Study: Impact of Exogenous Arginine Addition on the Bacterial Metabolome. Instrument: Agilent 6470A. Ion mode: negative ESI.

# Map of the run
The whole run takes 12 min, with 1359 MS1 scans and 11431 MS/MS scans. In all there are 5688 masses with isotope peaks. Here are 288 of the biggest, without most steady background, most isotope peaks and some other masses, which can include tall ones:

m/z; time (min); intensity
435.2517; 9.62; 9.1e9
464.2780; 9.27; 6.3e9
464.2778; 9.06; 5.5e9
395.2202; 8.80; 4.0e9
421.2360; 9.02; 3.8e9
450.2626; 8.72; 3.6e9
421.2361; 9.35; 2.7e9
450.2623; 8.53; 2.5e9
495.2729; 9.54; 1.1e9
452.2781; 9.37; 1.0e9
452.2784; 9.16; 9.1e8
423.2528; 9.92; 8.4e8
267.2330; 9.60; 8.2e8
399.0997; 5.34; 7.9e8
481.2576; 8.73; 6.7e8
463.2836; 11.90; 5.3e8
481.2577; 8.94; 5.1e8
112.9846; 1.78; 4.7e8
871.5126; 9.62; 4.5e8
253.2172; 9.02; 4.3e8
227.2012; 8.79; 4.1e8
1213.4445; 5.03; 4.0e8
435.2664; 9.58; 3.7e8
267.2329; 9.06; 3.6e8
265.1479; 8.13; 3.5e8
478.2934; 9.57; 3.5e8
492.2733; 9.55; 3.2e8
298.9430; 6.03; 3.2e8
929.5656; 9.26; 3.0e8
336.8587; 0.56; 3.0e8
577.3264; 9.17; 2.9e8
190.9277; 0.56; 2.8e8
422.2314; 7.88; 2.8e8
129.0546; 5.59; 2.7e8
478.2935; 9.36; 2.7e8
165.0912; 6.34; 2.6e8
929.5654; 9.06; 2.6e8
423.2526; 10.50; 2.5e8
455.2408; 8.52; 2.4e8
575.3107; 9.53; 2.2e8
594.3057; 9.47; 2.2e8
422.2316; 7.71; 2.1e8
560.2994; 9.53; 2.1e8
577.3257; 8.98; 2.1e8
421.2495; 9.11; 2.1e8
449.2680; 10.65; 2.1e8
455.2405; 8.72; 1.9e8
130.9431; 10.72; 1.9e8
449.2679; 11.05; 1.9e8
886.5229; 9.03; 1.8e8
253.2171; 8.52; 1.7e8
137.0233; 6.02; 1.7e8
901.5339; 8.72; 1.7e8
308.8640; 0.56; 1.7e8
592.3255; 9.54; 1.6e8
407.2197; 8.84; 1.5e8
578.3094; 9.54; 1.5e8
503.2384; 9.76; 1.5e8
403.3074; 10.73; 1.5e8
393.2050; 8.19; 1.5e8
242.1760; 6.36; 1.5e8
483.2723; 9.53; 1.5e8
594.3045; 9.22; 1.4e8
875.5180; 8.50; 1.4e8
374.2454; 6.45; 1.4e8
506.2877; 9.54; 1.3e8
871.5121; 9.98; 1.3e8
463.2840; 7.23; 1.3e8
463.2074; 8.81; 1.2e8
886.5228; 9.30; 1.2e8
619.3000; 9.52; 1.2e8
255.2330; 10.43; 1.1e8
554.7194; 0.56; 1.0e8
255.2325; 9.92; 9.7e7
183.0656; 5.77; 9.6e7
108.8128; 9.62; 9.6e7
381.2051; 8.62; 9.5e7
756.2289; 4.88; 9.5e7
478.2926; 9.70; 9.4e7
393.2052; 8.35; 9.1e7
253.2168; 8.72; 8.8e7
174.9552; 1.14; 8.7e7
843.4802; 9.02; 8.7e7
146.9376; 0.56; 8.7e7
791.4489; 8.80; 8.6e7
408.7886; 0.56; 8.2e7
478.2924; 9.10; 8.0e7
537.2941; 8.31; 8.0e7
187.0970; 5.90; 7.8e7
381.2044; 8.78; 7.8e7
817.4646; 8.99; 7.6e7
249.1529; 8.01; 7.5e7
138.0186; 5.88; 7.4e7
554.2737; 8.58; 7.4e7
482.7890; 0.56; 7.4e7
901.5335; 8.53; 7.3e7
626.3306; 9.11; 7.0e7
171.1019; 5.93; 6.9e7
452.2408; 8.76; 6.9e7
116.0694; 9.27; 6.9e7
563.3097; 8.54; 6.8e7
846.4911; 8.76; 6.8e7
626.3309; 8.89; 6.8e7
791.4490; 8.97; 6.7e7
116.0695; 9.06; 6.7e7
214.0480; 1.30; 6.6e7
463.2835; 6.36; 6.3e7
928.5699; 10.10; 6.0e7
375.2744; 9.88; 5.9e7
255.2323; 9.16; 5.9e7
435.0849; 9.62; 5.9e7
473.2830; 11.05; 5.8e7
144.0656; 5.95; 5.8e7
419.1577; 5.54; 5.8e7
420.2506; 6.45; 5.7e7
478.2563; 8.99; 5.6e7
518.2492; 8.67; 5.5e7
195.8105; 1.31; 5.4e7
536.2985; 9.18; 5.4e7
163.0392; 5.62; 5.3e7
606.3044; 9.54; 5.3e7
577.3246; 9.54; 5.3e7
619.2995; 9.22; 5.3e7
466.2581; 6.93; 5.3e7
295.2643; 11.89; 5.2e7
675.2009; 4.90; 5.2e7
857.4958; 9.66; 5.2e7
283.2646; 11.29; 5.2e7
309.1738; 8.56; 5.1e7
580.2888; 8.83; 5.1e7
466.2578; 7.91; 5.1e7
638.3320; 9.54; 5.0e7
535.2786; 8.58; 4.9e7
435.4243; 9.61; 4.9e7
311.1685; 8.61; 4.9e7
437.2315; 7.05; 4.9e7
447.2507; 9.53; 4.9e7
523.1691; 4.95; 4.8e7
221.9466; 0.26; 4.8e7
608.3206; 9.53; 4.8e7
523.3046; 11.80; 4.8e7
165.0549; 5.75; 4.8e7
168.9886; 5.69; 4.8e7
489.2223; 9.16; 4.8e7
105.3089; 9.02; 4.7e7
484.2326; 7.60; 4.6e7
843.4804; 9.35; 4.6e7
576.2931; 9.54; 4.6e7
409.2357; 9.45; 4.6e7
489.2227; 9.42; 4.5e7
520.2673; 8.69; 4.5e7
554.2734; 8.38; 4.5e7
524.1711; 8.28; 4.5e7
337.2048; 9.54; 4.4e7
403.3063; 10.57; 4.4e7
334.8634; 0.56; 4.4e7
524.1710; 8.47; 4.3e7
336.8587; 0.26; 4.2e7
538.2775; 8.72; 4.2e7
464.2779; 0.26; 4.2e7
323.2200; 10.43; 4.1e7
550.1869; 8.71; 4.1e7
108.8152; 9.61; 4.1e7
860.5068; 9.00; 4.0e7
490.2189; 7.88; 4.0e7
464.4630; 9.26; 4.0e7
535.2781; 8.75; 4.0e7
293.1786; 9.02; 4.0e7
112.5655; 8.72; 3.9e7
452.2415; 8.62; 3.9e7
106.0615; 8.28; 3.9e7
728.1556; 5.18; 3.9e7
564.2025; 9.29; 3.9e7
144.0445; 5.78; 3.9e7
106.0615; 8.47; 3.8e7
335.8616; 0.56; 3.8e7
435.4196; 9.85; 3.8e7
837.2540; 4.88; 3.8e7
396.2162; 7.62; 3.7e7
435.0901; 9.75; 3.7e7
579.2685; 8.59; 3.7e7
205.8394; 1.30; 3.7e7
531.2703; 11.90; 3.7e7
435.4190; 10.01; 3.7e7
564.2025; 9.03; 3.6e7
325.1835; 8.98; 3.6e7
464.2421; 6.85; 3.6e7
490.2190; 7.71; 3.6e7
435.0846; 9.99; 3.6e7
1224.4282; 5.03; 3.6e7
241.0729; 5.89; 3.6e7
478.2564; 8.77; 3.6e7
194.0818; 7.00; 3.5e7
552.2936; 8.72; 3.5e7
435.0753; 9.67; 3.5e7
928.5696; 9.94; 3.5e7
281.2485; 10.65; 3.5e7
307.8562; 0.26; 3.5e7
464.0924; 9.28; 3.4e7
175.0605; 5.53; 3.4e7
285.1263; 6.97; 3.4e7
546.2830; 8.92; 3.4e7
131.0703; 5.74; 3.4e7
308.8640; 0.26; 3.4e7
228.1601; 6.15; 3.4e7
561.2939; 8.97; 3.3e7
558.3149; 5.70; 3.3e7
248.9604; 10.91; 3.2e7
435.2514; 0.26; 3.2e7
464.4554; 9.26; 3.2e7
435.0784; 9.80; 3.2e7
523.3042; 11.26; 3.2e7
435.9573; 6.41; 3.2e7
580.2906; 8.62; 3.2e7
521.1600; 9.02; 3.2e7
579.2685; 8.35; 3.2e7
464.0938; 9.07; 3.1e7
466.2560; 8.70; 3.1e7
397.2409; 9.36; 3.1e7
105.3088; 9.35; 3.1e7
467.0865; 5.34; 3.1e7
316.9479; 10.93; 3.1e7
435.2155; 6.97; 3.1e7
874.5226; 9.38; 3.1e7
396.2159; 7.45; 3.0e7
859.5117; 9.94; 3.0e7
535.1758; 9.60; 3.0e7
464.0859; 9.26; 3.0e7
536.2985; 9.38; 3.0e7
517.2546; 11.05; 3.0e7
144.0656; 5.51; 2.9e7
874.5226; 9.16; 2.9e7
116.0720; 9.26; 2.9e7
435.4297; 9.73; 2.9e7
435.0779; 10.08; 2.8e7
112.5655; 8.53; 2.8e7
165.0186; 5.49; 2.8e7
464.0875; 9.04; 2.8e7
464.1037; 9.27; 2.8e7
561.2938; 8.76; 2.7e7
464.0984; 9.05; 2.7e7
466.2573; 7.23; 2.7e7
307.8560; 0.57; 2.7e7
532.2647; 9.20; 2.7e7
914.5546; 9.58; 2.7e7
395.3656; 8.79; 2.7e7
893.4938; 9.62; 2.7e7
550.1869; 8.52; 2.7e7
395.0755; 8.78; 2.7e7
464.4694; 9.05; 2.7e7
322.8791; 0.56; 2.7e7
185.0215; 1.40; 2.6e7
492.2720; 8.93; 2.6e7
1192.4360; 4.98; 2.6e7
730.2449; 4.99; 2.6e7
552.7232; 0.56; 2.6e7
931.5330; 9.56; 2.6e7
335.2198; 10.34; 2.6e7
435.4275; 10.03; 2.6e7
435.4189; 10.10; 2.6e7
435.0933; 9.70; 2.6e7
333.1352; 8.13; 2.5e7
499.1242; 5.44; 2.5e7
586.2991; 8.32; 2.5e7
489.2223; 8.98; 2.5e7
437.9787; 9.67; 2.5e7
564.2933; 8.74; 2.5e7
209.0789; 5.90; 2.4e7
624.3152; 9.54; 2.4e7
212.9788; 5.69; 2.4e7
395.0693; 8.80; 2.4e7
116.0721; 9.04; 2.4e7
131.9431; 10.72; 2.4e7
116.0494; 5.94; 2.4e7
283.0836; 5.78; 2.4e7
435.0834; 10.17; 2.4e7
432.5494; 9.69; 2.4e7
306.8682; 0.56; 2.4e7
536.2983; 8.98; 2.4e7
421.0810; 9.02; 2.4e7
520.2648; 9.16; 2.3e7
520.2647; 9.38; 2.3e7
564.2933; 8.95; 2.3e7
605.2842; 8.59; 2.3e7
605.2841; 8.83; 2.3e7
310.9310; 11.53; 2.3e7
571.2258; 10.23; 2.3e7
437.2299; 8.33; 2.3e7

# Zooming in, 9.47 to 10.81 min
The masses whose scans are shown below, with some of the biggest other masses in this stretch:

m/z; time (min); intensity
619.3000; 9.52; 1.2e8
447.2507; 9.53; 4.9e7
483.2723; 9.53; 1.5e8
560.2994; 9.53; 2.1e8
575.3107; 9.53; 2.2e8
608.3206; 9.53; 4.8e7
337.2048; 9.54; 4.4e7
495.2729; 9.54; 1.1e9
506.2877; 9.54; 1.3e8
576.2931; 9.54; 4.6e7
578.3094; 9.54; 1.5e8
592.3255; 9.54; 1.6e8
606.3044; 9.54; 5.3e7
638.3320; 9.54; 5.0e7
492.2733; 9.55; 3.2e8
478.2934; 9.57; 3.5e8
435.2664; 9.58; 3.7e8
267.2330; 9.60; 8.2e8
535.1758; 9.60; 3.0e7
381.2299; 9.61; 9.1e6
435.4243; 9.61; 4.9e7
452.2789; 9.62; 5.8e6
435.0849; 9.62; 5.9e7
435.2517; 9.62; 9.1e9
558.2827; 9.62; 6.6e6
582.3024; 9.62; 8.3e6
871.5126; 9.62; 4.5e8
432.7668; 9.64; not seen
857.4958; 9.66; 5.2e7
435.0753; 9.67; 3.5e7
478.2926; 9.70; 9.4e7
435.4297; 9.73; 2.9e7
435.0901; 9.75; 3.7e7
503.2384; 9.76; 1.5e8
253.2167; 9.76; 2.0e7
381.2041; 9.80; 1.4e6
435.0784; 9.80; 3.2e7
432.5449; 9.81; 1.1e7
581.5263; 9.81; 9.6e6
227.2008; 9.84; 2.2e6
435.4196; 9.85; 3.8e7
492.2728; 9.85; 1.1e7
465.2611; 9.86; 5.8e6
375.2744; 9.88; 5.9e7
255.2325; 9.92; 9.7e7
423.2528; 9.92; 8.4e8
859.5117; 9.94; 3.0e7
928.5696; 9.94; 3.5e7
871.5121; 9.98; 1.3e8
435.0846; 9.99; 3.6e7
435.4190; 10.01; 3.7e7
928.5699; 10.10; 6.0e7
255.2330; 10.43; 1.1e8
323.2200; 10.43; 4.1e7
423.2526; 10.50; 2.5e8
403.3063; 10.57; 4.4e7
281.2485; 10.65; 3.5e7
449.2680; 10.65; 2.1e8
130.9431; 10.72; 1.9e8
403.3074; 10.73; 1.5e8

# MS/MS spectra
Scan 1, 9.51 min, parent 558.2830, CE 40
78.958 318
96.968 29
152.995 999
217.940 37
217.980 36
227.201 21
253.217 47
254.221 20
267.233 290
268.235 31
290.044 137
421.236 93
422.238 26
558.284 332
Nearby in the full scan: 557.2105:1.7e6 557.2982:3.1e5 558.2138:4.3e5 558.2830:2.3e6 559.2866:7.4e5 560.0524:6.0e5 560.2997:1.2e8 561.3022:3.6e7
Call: A weak lead: LPS 21:4, C27H46NO9P, [M-H]-.
Peaks: 558.284 = C27H45NO9P- precursor; 267.233 = C17H31O2-; 253.217 = C16H29O2-; 152.995 = C3H6O5P-; 78.958 = O3P-

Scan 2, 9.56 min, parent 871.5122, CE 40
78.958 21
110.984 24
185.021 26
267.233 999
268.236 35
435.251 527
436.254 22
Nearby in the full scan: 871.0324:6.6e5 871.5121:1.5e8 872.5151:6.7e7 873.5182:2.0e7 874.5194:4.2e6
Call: Ion formula C42H81O14P2-; adduct and structure open. This ion alone may not settle the call.
Peaks: 267.233 = C17H31O2-

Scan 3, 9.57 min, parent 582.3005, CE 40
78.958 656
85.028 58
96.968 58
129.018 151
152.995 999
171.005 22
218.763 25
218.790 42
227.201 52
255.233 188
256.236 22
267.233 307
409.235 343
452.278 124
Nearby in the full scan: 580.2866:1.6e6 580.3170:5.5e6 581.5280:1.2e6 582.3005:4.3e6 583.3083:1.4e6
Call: Ion C26H49NO11P-, likely [M-H]- of C26H50NO11P; structure open.
Chance of each structure for C26H50NO11P [M-H]-: CCCCCCCCCCCCCCCC(=O)OCC(O)COP(=O)(O)OCCNC(CCC(=O)O)C(=O)O (in silico) (14%); not listed (86%)
Peaks: 409.235 = C19H38O7P-; 267.233 = C17H31O2-; 255.233 = C16H31O2-; 227.201 = C14H27O2-; 152.995 = C3H6O5P-; 129.018 = C5H5O4-; 96.968 = H2O4P-; 85.028 = C4H5O2-; 78.958 = O3P-

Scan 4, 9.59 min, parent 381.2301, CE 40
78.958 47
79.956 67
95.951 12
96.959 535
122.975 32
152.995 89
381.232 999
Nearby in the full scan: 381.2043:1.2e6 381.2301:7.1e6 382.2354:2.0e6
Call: [M-H]- of C18H38O6S; a weak lead is 2-(2-tetradecoxyethoxy)ethyl hydrogen sulfate, CCCCCCCCCCCCCCOCCOCCOS(=O)(=O)O or something close to it.
Peaks: 381.232 = C18H37O6S- precursor; 122.975 = C2H3O4S-; 96.959 = HO4S-

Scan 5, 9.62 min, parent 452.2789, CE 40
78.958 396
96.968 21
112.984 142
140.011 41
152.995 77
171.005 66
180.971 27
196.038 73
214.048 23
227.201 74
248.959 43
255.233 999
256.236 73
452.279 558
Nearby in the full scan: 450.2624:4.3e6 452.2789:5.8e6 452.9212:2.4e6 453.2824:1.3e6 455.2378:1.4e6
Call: LPE 16:0, C21H44NO7P, [M-H]-; lysophosphatidylethanolamine by its class-specific fragments.
Peaks: 452.279 = C21H43NO7P- precursor; 255.233 = C16H31O2-; 227.201 = C14H27O2-; 196.038 = C5H11NO5P-; 171.005 = C3H8O6P-; 152.995 = C3H6O5P-; 140.011 = C2H7NO4P-; 78.958 = O3P-

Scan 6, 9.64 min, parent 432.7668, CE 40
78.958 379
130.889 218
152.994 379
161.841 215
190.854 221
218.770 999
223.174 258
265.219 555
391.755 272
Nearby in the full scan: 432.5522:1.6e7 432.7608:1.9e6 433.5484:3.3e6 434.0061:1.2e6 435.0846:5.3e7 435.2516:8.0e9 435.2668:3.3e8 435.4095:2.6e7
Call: Reads as inorganic or metal-containing ion.

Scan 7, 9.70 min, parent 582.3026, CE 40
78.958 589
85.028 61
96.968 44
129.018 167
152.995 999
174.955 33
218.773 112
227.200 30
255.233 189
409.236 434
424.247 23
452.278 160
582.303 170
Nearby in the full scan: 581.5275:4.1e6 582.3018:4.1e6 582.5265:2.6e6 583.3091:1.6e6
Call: Ion C26H49NO11P-, likely [M-H]- of C26H50NO11P; structure open.
Chance of each structure for C26H50NO11P [M-H]-: CCCCCCCCCCCCCCCC(=O)OCC(O)COP(=O)(O)OCCNC(CCC(=O)O)C(=O)O (in silico) (14%); not listed (86%)
Peaks: 582.303 = C26H49NO11P- precursor; 409.236 = C19H38O7P-; 255.233 = C16H31O2-; 152.995 = C3H6O5P-; 129.018 = C5H5O4-; 96.968 = H2O4P-; 85.028 = C4H5O2-; 78.958 = O3P-

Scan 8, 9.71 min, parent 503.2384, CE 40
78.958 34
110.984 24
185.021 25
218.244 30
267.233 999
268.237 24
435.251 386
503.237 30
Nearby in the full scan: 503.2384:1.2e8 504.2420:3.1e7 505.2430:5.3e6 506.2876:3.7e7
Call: Tentative composition C22H41NaO9P-. This ion alone may not settle the call.

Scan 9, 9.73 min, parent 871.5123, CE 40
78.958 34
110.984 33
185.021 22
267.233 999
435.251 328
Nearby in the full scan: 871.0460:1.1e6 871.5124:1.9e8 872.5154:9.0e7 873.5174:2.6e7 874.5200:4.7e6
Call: Ion formula C42H81O14P2-; adduct and structure open. This ion alone may not settle the call.
Peaks: 267.233 = C17H31O2-

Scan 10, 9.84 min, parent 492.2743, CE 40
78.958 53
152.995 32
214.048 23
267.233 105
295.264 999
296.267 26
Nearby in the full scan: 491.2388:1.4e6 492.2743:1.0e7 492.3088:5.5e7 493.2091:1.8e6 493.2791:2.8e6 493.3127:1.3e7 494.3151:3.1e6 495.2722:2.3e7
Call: Ion formula C23H43NO8P-; adduct and structure open. A better scan would help confirm this. The spectrum may be mixed.

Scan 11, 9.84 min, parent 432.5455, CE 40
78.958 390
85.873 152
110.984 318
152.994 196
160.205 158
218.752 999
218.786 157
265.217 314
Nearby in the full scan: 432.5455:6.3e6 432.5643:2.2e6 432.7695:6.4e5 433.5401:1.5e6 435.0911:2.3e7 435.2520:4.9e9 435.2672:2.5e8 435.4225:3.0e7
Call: Reads as inorganic or metal-containing ion.

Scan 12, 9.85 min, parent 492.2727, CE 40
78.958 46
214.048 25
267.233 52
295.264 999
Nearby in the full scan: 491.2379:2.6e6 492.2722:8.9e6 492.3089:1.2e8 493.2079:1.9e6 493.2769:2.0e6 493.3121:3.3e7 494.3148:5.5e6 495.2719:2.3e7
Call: Tentative composition C23H43NO8P-. The spectrum may be mixed.
Chance of each structure for C23H44NO8P [M-H]-: CCCCCCC=CCCCCCCCC(=O)NCCOP(=O)(O)OCC(O)COC(C)=O (7%); CCCCC=CCCCCCCCC(=O)NCCOP(=O)(O)OCC(O)COC(=O)CCC (3%); CCCCCCCCC=CCCCCCCCC(=O)OCCOP(=O)(O)OCC(N)C(=O)O (3%); not listed (87%)
Peaks: 295.264 = C19H35O2-; 267.233 = C17H31O2-; 78.958 = O3P-

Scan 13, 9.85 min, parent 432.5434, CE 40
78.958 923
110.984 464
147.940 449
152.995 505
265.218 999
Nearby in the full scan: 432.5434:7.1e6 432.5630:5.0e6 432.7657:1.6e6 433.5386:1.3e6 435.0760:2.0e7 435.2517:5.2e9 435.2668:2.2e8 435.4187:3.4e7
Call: Reads as inorganic or metal-containing ion. A better scan would help confirm this.

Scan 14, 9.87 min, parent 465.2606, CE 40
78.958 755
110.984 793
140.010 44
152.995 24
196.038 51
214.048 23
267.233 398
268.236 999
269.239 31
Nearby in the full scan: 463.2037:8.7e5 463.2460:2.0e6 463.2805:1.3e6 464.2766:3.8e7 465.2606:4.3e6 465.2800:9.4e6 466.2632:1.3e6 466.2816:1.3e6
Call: Tentative composition C22H42O8P-. This ion alone may not settle the call. The spectrum may be mixed.
Peaks: 267.233 = C17H31O2-; 110.984 = CH4O4P-; 78.958 = O3P-

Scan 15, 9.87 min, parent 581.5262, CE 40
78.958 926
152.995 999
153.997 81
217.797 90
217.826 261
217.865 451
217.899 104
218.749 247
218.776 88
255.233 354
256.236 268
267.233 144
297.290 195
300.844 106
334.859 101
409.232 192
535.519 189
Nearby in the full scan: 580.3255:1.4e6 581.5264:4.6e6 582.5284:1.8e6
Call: Tentative composition C35H69N2O4-. A better scan would help confirm this. Some main peaks are unassigned, so the spectrum may be mixed.

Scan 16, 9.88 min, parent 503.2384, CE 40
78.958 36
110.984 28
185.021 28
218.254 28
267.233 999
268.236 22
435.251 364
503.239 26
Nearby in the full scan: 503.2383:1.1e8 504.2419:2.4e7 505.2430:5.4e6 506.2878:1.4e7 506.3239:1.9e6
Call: Probably LPA 18:1, C21H41O7P, as [M-H+HCOONa]-. This ion alone may not settle the call.
Peaks: 503.239 = C22H41NaO9P- precursor; 435.251 = C21H40O7P-; 267.233 = C17H31O2-

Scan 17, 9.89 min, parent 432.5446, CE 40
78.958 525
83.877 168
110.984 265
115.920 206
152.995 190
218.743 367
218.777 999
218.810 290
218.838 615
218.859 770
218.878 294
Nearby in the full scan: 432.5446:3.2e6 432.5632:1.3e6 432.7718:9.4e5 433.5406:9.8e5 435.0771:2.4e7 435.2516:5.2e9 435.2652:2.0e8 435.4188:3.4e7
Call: Reads as inorganic or metal-containing ion.

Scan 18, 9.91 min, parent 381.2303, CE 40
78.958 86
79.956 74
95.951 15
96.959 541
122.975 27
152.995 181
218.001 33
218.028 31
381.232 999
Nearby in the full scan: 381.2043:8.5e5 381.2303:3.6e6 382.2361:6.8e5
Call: [M-H]- of C18H38O6S; a weak lead is 2-(2-tetradecoxyethoxy)ethyl hydrogen sulfate, CCCCCCCCCCCCCCOCCOCCOS(=O)(=O)O or something close to it.
Peaks: 381.232 = C18H37O6S- precursor; 122.975 = C2H3O4S-; 96.959 = HO4S-

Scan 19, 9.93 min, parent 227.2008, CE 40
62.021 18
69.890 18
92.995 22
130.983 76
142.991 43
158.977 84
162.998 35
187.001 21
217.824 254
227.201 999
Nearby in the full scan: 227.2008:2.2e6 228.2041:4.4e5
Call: Tentative composition C14H27O2-. Possibly formed in the source.

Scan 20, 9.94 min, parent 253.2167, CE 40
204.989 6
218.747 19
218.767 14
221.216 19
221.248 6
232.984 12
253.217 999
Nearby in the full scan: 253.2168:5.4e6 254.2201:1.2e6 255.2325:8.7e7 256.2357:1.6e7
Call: Tentative composition C16H29O2-. Possibly formed in the source.

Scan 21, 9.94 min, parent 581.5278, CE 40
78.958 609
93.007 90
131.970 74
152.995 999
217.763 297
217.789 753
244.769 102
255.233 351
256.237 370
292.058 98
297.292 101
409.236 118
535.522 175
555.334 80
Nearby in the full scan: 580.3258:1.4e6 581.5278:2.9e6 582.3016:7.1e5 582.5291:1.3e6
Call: Tentative composition C35H69N2O4-. A better scan would help confirm this. Some main peaks are unassigned, so the spectrum may be mixed.

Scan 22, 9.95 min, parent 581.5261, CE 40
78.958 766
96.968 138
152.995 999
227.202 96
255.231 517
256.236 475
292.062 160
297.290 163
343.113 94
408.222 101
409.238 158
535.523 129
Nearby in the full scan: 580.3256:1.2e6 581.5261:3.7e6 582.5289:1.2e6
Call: Tentative composition C35H69N2O4-. A better scan would help confirm this.

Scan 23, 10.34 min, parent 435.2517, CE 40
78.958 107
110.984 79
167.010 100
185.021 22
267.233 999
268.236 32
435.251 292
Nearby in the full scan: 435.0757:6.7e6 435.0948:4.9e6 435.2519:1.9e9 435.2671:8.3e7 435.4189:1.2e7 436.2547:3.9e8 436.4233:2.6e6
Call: Lipid LPA 18:1 (C21H41O7P, [M-H]-); chains and positions are not fixed.
Peaks: 435.251 = C21H40O7P- precursor; 267.233 = C17H31O2-; 167.010 = C4H8O5P-; 110.984 = CH4O4P-; 78.958 = O3P-

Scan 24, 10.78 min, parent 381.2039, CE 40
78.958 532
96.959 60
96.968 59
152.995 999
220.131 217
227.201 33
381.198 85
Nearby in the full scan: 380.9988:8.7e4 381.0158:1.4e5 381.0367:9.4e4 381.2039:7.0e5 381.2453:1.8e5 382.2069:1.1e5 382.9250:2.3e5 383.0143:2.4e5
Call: Lipid LPA 14:0 (C17H35O7P, [M-H]-); chains and positions are not fixed.
Peaks: 381.198 = C17H34O7P- precursor; 152.995 = C3H6O5P-; 96.968 = H2O4P-; 78.958 = O3P-

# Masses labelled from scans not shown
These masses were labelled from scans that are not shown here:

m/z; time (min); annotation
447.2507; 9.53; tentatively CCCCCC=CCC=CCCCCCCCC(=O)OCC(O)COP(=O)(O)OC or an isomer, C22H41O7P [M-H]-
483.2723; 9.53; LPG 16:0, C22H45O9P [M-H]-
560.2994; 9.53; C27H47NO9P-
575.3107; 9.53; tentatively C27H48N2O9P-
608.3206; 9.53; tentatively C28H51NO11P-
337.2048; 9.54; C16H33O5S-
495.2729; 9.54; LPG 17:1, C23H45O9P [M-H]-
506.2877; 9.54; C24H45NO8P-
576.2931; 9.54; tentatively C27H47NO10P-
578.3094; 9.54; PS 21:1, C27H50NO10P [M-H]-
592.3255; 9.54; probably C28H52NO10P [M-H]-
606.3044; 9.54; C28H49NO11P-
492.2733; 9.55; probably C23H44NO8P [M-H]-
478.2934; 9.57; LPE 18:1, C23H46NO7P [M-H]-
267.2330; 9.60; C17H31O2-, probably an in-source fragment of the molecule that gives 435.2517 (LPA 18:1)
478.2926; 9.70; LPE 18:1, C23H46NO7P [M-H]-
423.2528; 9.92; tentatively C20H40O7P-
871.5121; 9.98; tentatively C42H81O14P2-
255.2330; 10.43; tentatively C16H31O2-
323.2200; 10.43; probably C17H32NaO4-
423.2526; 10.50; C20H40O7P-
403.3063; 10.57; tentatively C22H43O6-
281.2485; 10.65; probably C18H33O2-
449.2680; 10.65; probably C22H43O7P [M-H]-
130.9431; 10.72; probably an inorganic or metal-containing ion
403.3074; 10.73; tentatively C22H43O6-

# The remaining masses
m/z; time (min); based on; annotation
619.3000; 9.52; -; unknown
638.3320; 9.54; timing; probably [M+HCOO]- of the molecule that gives 592.3255 (C28H52NO10P)
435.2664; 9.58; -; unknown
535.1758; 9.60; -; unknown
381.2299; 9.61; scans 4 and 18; tentatively 2-(2-tetradecoxyethoxy)ethyl hydrogen sulfate or an isomer, C18H38O6S [M-H]-, usually a lab contaminant
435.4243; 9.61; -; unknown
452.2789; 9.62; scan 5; LPE 16:0, C21H44NO7P [M-H]-
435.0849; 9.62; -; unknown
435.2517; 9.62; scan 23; LPA 18:1, C21H41O7P [M-H]-
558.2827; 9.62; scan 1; tentatively LPS 21:4, C27H46NO9P [M-H]-
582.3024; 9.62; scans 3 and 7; probably C26H50NO11P [M-H]-
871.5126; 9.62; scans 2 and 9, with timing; probably [2M-H]- of the molecule that gives 435.2517 (LPA 18:1)
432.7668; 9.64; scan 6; probably an inorganic or metal-containing ion (not in the survey scan, so doubtful)
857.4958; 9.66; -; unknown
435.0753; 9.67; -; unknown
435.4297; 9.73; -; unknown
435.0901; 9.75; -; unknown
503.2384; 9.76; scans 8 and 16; likely LPA 18:1, C21H41O7P [M-H+HCOONa]-
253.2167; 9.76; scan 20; tentatively C16H29O2-
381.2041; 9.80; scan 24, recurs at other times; LPA 14:0, C17H35O7P [M-H]- (perhaps background, or a peak's tail)
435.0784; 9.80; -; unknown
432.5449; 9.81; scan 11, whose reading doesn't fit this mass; unknown
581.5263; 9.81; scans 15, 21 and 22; tentatively C35H69N2O4- (the spectrum may be mixed)
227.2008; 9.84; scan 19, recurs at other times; tentatively C14H27O2- (perhaps background, or a peak's tail)
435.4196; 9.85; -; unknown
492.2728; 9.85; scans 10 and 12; probably C23H43NO8P- (the spectrum may be mixed)
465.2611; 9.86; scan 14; tentatively C22H42O8P- (the spectrum may be mixed)
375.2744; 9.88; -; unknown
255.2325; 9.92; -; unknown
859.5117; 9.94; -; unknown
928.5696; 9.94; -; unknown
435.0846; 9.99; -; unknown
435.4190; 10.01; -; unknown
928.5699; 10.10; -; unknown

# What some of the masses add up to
- At 9.54 min, 2 masses probably come from one molecule, C28H52NO10P: 592.3255 [M-H]- and 638.3320 [M+HCOO]-.
- At 9.62 min, 3 masses probably come from one molecule, LPA 18:1 (C21H41O7P): 435.2517 [M-H]-, 871.5126 [2M-H]- and 267.2330 fragment.